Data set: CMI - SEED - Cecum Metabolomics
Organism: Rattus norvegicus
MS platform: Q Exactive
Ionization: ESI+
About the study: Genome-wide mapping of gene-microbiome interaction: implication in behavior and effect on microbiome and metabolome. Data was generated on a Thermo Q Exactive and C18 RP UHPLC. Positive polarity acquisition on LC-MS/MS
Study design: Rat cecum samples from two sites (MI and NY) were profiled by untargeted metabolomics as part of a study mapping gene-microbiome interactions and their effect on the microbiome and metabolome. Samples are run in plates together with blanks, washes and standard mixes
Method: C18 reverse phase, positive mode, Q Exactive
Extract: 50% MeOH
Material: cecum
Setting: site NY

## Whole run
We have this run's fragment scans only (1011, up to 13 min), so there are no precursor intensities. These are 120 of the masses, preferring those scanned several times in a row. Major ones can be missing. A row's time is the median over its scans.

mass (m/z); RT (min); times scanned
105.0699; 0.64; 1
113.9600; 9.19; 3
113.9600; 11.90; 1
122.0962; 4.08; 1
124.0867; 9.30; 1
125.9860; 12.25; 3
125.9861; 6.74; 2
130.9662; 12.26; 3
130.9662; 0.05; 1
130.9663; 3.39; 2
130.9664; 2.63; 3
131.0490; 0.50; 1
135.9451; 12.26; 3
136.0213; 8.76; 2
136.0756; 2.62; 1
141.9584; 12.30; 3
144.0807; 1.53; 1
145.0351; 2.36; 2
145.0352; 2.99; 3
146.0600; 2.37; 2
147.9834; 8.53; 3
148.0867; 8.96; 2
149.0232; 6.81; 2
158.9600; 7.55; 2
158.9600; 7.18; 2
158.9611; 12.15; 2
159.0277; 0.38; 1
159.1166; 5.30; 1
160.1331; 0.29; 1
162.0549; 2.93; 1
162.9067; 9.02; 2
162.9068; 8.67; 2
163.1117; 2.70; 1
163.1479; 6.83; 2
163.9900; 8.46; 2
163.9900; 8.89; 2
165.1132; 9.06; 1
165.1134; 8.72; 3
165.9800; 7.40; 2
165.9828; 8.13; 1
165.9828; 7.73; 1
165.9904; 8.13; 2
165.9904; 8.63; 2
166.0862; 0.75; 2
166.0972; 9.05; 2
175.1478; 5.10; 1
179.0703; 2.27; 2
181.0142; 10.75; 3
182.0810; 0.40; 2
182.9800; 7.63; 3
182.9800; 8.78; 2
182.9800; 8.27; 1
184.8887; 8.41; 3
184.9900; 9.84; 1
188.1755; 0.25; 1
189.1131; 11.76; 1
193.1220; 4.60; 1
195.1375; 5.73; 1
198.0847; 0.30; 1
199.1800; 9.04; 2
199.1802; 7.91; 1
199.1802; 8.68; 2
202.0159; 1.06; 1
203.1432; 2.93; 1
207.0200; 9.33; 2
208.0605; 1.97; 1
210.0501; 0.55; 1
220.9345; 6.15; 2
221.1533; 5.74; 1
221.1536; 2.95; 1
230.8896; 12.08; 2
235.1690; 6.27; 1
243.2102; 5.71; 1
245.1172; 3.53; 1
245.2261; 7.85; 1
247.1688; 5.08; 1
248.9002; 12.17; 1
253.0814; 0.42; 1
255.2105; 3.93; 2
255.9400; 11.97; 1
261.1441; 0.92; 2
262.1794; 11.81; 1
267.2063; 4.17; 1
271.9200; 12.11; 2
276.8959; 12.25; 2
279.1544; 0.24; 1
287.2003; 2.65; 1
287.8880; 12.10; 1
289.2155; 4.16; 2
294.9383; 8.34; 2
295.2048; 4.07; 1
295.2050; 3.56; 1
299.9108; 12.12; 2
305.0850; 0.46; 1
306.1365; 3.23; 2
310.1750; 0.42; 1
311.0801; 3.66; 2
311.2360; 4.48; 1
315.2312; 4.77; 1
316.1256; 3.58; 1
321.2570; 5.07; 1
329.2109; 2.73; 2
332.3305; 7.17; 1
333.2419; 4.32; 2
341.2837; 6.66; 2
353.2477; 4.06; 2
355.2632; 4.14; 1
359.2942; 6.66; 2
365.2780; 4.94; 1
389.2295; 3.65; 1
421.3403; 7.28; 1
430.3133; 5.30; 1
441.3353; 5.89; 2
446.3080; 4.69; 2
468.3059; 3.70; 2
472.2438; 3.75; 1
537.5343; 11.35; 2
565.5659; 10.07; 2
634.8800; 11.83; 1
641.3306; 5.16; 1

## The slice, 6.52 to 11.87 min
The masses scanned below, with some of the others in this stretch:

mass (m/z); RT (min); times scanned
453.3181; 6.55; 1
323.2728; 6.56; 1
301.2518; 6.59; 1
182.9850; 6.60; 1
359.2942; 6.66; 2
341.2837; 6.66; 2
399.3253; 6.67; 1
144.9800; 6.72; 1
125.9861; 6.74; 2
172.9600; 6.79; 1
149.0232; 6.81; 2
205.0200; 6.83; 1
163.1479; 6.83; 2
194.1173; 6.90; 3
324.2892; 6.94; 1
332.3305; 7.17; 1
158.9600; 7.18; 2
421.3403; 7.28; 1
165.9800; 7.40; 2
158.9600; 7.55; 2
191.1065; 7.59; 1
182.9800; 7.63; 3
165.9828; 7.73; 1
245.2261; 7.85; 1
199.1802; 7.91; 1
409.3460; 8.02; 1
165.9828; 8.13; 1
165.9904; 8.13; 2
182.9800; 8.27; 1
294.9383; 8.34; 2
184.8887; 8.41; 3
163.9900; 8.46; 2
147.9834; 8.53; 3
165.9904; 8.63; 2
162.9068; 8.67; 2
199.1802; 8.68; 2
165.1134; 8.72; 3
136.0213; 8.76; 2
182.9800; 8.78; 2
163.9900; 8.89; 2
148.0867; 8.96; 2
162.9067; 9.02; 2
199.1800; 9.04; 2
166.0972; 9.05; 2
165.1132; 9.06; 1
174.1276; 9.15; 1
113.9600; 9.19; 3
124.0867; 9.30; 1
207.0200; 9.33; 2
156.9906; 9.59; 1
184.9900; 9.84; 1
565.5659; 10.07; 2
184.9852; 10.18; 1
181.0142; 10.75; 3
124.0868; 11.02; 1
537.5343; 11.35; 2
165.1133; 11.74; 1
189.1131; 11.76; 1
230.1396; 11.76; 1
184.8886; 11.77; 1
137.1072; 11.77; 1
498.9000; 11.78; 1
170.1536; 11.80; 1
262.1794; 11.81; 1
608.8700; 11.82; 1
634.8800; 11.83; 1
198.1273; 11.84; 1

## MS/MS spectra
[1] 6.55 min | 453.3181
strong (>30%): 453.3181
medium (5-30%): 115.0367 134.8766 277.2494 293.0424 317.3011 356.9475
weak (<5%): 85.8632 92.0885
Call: Ion formula probably C24H46NaO6+. (p = 0.62).
Ranked candidates for C24H46O6 [M+Na]+:
  Sorbitan stearate, CCCCCCCCCCCCCCCCCC(=O)OCC(O)C1OCC(O)C1O: 0.48
  not listed: 0.52
Peak formulas, by exact mass:
  m/z 115.0367 C3H8NaO3+
  m/z 277.2494 C17H34NaO+
  m/z 453.3181 C24H46NaO6+ (precursor)

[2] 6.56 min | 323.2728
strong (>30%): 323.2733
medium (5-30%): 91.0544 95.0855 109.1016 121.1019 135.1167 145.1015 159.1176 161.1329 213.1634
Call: Ion formula probably C24H35+. (p = 0.82).
Peak formulas, by exact mass:
  m/z 91.0544 C7H7+
  m/z 95.0855 C7H11+
  m/z 109.1016 C8H13+
  m/z 121.1019 C9H13+
  m/z 135.1167 C10H15+
  m/z 145.1015 C11H13+
  m/z 159.1176 C12H15+
  m/z 161.1329 C12H17+
  m/z 213.1634 C16H21+
  m/z 323.2733 C24H35+ (precursor)

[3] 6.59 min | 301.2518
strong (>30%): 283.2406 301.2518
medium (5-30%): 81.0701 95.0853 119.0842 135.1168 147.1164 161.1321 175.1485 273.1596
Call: Composition C21H33O+; not identified further.

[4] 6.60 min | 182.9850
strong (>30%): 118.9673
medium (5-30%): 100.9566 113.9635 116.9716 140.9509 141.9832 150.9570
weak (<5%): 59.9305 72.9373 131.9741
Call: Likely inorganic or metal-containing ion. (p = 0.80)

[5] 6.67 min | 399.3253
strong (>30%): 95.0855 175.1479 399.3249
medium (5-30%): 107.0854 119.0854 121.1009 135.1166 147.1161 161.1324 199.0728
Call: Ion formula probably C27H43O2+. (p = 0.84).
Peak formulas, by exact mass:
  m/z 95.0855 C7H11+
  m/z 107.0854 C8H11+
  m/z 119.0854 C9H11+
  m/z 121.1009 C9H13+
  m/z 135.1166 C10H15+
  m/z 147.1161 C11H15+
  m/z 161.1324 C12H17+
  m/z 175.1479 C13H19+
  m/z 399.3249 C27H43O2+ (precursor)

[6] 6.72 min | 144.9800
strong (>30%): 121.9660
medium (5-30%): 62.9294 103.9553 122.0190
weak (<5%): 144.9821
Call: Likely inorganic or metal-containing ion. (p = 0.80)

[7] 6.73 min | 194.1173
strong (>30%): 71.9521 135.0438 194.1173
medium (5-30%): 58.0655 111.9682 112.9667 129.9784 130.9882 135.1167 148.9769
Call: Likely formula C11H16NO2 ([M]+, ion C11H16NO2+).

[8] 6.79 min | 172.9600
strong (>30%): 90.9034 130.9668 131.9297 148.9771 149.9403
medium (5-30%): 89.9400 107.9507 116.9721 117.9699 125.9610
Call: Likely inorganic or metal-containing ion. (p = 0.80)

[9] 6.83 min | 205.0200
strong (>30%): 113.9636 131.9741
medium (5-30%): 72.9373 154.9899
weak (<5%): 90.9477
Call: Likely inorganic or metal-containing ion. (p = 0.80)

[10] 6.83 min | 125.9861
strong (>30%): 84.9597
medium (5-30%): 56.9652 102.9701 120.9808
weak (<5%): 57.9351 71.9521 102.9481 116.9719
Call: Likely inorganic or metal-containing ion. (p = 0.80)

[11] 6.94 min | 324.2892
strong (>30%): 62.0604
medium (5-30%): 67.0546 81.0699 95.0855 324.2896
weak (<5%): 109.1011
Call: [M+H]+ of NAE 18:2, C20H37NO2. (p = 0.98).
Peak formulas, by exact mass:
  m/z 62.0604 C2H8NO+
  m/z 67.0546 C5H7+
  m/z 81.0699 C6H9+
  m/z 95.0855 C7H11+
  m/z 324.2896 C20H38NO2+ (precursor)

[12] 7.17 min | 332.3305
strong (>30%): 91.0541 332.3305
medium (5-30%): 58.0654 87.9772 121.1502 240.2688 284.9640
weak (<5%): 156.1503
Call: Benzyl-dimethyl-tetradecylammonium, CCCCCCCCCCCCCC[N+](C)(C)Cc1ccccc1 or a close isomer (C23H42N, [M]+). (p = 0.94).
Peak formulas, by exact mass:
  m/z 58.0654 C3H8N+
  m/z 91.0541 C7H7+
  m/z 240.2688 C16H34N+
  m/z 332.3305 C23H42N+ (precursor)

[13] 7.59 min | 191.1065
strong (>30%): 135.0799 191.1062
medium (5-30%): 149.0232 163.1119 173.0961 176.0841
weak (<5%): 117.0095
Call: Composition C12H15O2+; not identified further. (p = 1.00).
Peak formulas, by exact mass:
  m/z 135.0799 C9H11O+
  m/z 163.1119 C11H15O+
  m/z 173.0961 C12H13O+
  m/z 191.1062 C12H15O2+ (precursor)

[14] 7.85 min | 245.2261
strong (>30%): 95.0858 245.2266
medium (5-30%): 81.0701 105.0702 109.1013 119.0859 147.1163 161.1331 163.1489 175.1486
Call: Composition C18H29+; not identified further. (p = 1.00).
Peak formulas, by exact mass:
  m/z 81.0701 C6H9+
  m/z 95.0858 C7H11+
  m/z 105.0702 C8H9+
  m/z 109.1013 C8H13+
  m/z 119.0859 C9H11+
  m/z 147.1163 C11H15+
  m/z 161.1331 C12H17+
  m/z 163.1489 C12H19+
  m/z 175.1486 C13H19+
  m/z 245.2266 C18H29+ (precursor)

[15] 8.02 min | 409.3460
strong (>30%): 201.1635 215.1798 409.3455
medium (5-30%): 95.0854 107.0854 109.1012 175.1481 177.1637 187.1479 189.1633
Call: Composition C29H45O+; not identified further. (p = 1.00).
Peak formulas, by exact mass:
  m/z 95.0854 C7H11+
  m/z 107.0854 C8H11+
  m/z 109.1012 C8H13+
  m/z 175.1481 C13H19+
  m/z 177.1637 C13H21+
  m/z 187.1479 C14H19+
  m/z 189.1633 C14H21+
  m/z 201.1635 C15H21+
  m/z 215.1798 C16H23+
  m/z 409.3455 C29H45O+ (precursor)

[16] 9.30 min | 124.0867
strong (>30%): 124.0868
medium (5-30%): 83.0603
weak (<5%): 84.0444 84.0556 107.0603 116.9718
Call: Composition C6H10N3+; not identified further. (p = 1.00).
Peak formulas, by exact mass:
  m/z 83.0603 C4H7N2+
  m/z 84.0556 C3H6N3+
  m/z 107.0603 C6H7N2+
  m/z 124.0868 C6H10N3+ (precursor)

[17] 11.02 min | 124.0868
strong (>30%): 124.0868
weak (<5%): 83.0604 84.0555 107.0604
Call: Composition C6H10N3+; not identified further. (p = 1.00).
Peak formulas, by exact mass:
  m/z 83.0604 C4H7N2+
  m/z 84.0555 C3H6N3+
  m/z 107.0604 C6H7N2+
  m/z 124.0868 C6H10N3+ (precursor)

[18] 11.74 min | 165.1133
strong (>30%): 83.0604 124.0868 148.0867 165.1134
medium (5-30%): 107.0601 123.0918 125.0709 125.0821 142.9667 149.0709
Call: Composition C8H13N4+; not identified further. (p = 1.00).
Peak formulas, by exact mass:
  m/z 83.0604 C4H7N2+
  m/z 107.0601 C6H7N2+
  m/z 123.0918 C7H11N2+
  m/z 124.0868 C6H10N3+
  m/z 125.0821 C5H9N4+
  m/z 148.0867 C8H10N3+
  m/z 165.1134 C8H13N4+ (precursor)

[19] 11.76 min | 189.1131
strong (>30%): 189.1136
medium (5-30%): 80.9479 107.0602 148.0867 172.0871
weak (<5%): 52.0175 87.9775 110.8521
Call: Composition C10H13N4+; not identified further. Possibly formed in the source. (p = 0.99).
Peak formulas, by exact mass:
  m/z 52.0175 C3H2N+
  m/z 107.0602 C6H7N2+
  m/z 148.0867 C8H10N3+
  m/z 172.0871 C10H10N3+
  m/z 189.1136 C10H13N4+ (precursor)

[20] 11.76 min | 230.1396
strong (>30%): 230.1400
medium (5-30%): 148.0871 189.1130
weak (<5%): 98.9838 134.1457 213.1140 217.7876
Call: Composition C12H16N5+; not identified further. (p = 1.00). Class: Diazines.
Peak formulas, by exact mass:
  m/z 148.0871 C8H10N3+
  m/z 189.1130 C10H13N4+
  m/z 213.1140 C12H13N4+
  m/z 230.1400 C12H16N5+ (precursor)

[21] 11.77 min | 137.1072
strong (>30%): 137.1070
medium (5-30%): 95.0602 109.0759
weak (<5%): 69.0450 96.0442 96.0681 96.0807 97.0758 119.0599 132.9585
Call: Composition C8H13N2+; not identified further. (p = 0.98).
Peak formulas, by exact mass:
  m/z 69.0450 C3H5N2+
  m/z 95.0602 C5H7N2+
  m/z 96.0807 C6H10N+
  m/z 97.0758 C5H9N2+
  m/z 109.0759 C6H9N2+
  m/z 137.1070 C8H13N2+ (precursor)

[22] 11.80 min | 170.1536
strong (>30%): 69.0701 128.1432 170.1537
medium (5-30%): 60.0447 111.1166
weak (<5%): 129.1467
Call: Composition C10H20NO+; not identified further. (p = 1.00).
Peak formulas, by exact mass:
  m/z 60.0447 C2H6NO+
  m/z 69.0701 C5H9+
  m/z 111.1166 C8H15+
  m/z 128.1432 C8H18N+
  m/z 170.1537 C10H20NO+ (precursor)

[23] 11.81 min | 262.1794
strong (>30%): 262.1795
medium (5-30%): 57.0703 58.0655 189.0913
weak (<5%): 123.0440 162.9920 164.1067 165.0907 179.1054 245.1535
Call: Composition C16H24NO2+; not identified further. (p = 1.00).
Peak formulas, by exact mass:
  m/z 57.0703 C4H9+
  m/z 58.0655 C3H8N+
  m/z 123.0440 C7H7O2+
  m/z 164.1067 C10H14NO+
  m/z 165.0907 C10H13O2+
  m/z 189.0913 C12H13O2+
  m/z 245.1535 C16H21O2+
  m/z 262.1795 C16H24NO2+ (precursor)

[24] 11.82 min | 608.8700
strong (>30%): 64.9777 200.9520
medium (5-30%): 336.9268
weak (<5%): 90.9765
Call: Likely inorganic or metal-containing ion. (p = 0.80)

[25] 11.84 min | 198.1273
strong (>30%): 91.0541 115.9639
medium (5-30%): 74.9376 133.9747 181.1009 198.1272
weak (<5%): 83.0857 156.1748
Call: Composition C14H16N+; not identified further. (p = 0.97). Class: Benzene and substituted derivatives.
Peak formulas, by exact mass:
  m/z 91.0541 C7H7+
  m/z 181.1009 C14H13+
  m/z 198.1272 C14H16N+ (precursor)

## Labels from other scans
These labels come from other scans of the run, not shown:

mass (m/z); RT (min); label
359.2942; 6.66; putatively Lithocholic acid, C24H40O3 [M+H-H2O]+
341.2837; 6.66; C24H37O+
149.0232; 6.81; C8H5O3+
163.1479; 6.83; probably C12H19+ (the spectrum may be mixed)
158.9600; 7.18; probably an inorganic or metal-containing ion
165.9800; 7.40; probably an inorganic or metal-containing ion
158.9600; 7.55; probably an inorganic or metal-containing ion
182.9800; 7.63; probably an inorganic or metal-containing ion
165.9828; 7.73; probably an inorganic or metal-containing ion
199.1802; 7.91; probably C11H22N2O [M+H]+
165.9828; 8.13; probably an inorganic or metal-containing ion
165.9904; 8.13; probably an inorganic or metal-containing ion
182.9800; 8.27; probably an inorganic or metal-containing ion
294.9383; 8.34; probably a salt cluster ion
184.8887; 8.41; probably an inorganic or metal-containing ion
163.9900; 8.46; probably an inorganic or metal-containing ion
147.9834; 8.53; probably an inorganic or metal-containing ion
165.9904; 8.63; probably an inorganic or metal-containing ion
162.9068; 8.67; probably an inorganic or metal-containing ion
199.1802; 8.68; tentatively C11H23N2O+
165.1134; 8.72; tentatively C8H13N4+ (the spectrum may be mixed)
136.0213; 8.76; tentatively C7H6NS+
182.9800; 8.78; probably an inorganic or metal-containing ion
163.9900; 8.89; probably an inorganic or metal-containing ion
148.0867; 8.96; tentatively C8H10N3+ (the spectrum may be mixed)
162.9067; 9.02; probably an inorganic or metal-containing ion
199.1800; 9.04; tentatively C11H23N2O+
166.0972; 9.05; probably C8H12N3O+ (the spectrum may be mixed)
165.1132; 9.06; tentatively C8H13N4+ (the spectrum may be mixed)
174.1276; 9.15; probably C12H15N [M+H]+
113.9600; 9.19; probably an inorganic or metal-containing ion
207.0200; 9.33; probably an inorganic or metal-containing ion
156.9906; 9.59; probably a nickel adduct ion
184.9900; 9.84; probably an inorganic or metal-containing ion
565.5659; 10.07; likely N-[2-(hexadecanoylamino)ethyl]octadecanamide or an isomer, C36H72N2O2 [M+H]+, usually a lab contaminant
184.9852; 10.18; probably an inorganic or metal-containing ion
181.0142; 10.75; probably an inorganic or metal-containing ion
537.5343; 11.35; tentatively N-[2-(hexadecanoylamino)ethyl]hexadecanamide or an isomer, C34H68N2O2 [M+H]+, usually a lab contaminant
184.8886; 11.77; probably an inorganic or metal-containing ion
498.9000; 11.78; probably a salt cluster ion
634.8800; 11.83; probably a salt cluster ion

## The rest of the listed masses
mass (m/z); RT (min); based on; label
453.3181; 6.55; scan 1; tentatively C24H46NaO6+
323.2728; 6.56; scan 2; tentatively C24H35+
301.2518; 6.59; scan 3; probably C21H33O+
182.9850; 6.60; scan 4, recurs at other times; probably an inorganic or metal-containing ion (perhaps background, or a peak's tail)
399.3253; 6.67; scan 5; tentatively C27H43O2+
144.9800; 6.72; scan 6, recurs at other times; probably an inorganic or metal-containing ion (perhaps background, or a peak's tail)
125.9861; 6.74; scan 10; probably an inorganic or metal-containing ion
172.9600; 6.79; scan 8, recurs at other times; probably an inorganic or metal-containing ion (perhaps background, or a peak's tail)
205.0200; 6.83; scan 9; probably an inorganic or metal-containing ion
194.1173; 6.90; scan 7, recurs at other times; probably C11H16NO2 [M]+ (perhaps background, or a peak's tail)
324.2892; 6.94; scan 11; NAE 18:2, C20H37NO2 [M+H]+
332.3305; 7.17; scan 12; Benzyl-dimethyl-tetradecylammonium or an isomer, C23H42N [M]+, usually a lab contaminant
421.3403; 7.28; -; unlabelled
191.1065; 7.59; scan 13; C12H15O2+
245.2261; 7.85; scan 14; C18H29+
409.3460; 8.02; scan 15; C29H45O+
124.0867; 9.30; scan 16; C6H10N3+
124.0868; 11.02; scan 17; C6H10N3+
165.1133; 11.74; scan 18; C8H13N4+
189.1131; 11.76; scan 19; C10H13N4+
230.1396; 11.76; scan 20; C12H16N5+
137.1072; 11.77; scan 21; C8H13N2+
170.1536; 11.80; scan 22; C10H20NO+
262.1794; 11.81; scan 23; C16H24NO2+
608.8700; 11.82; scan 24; probably an inorganic or metal-containing ion
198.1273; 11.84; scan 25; C14H16N+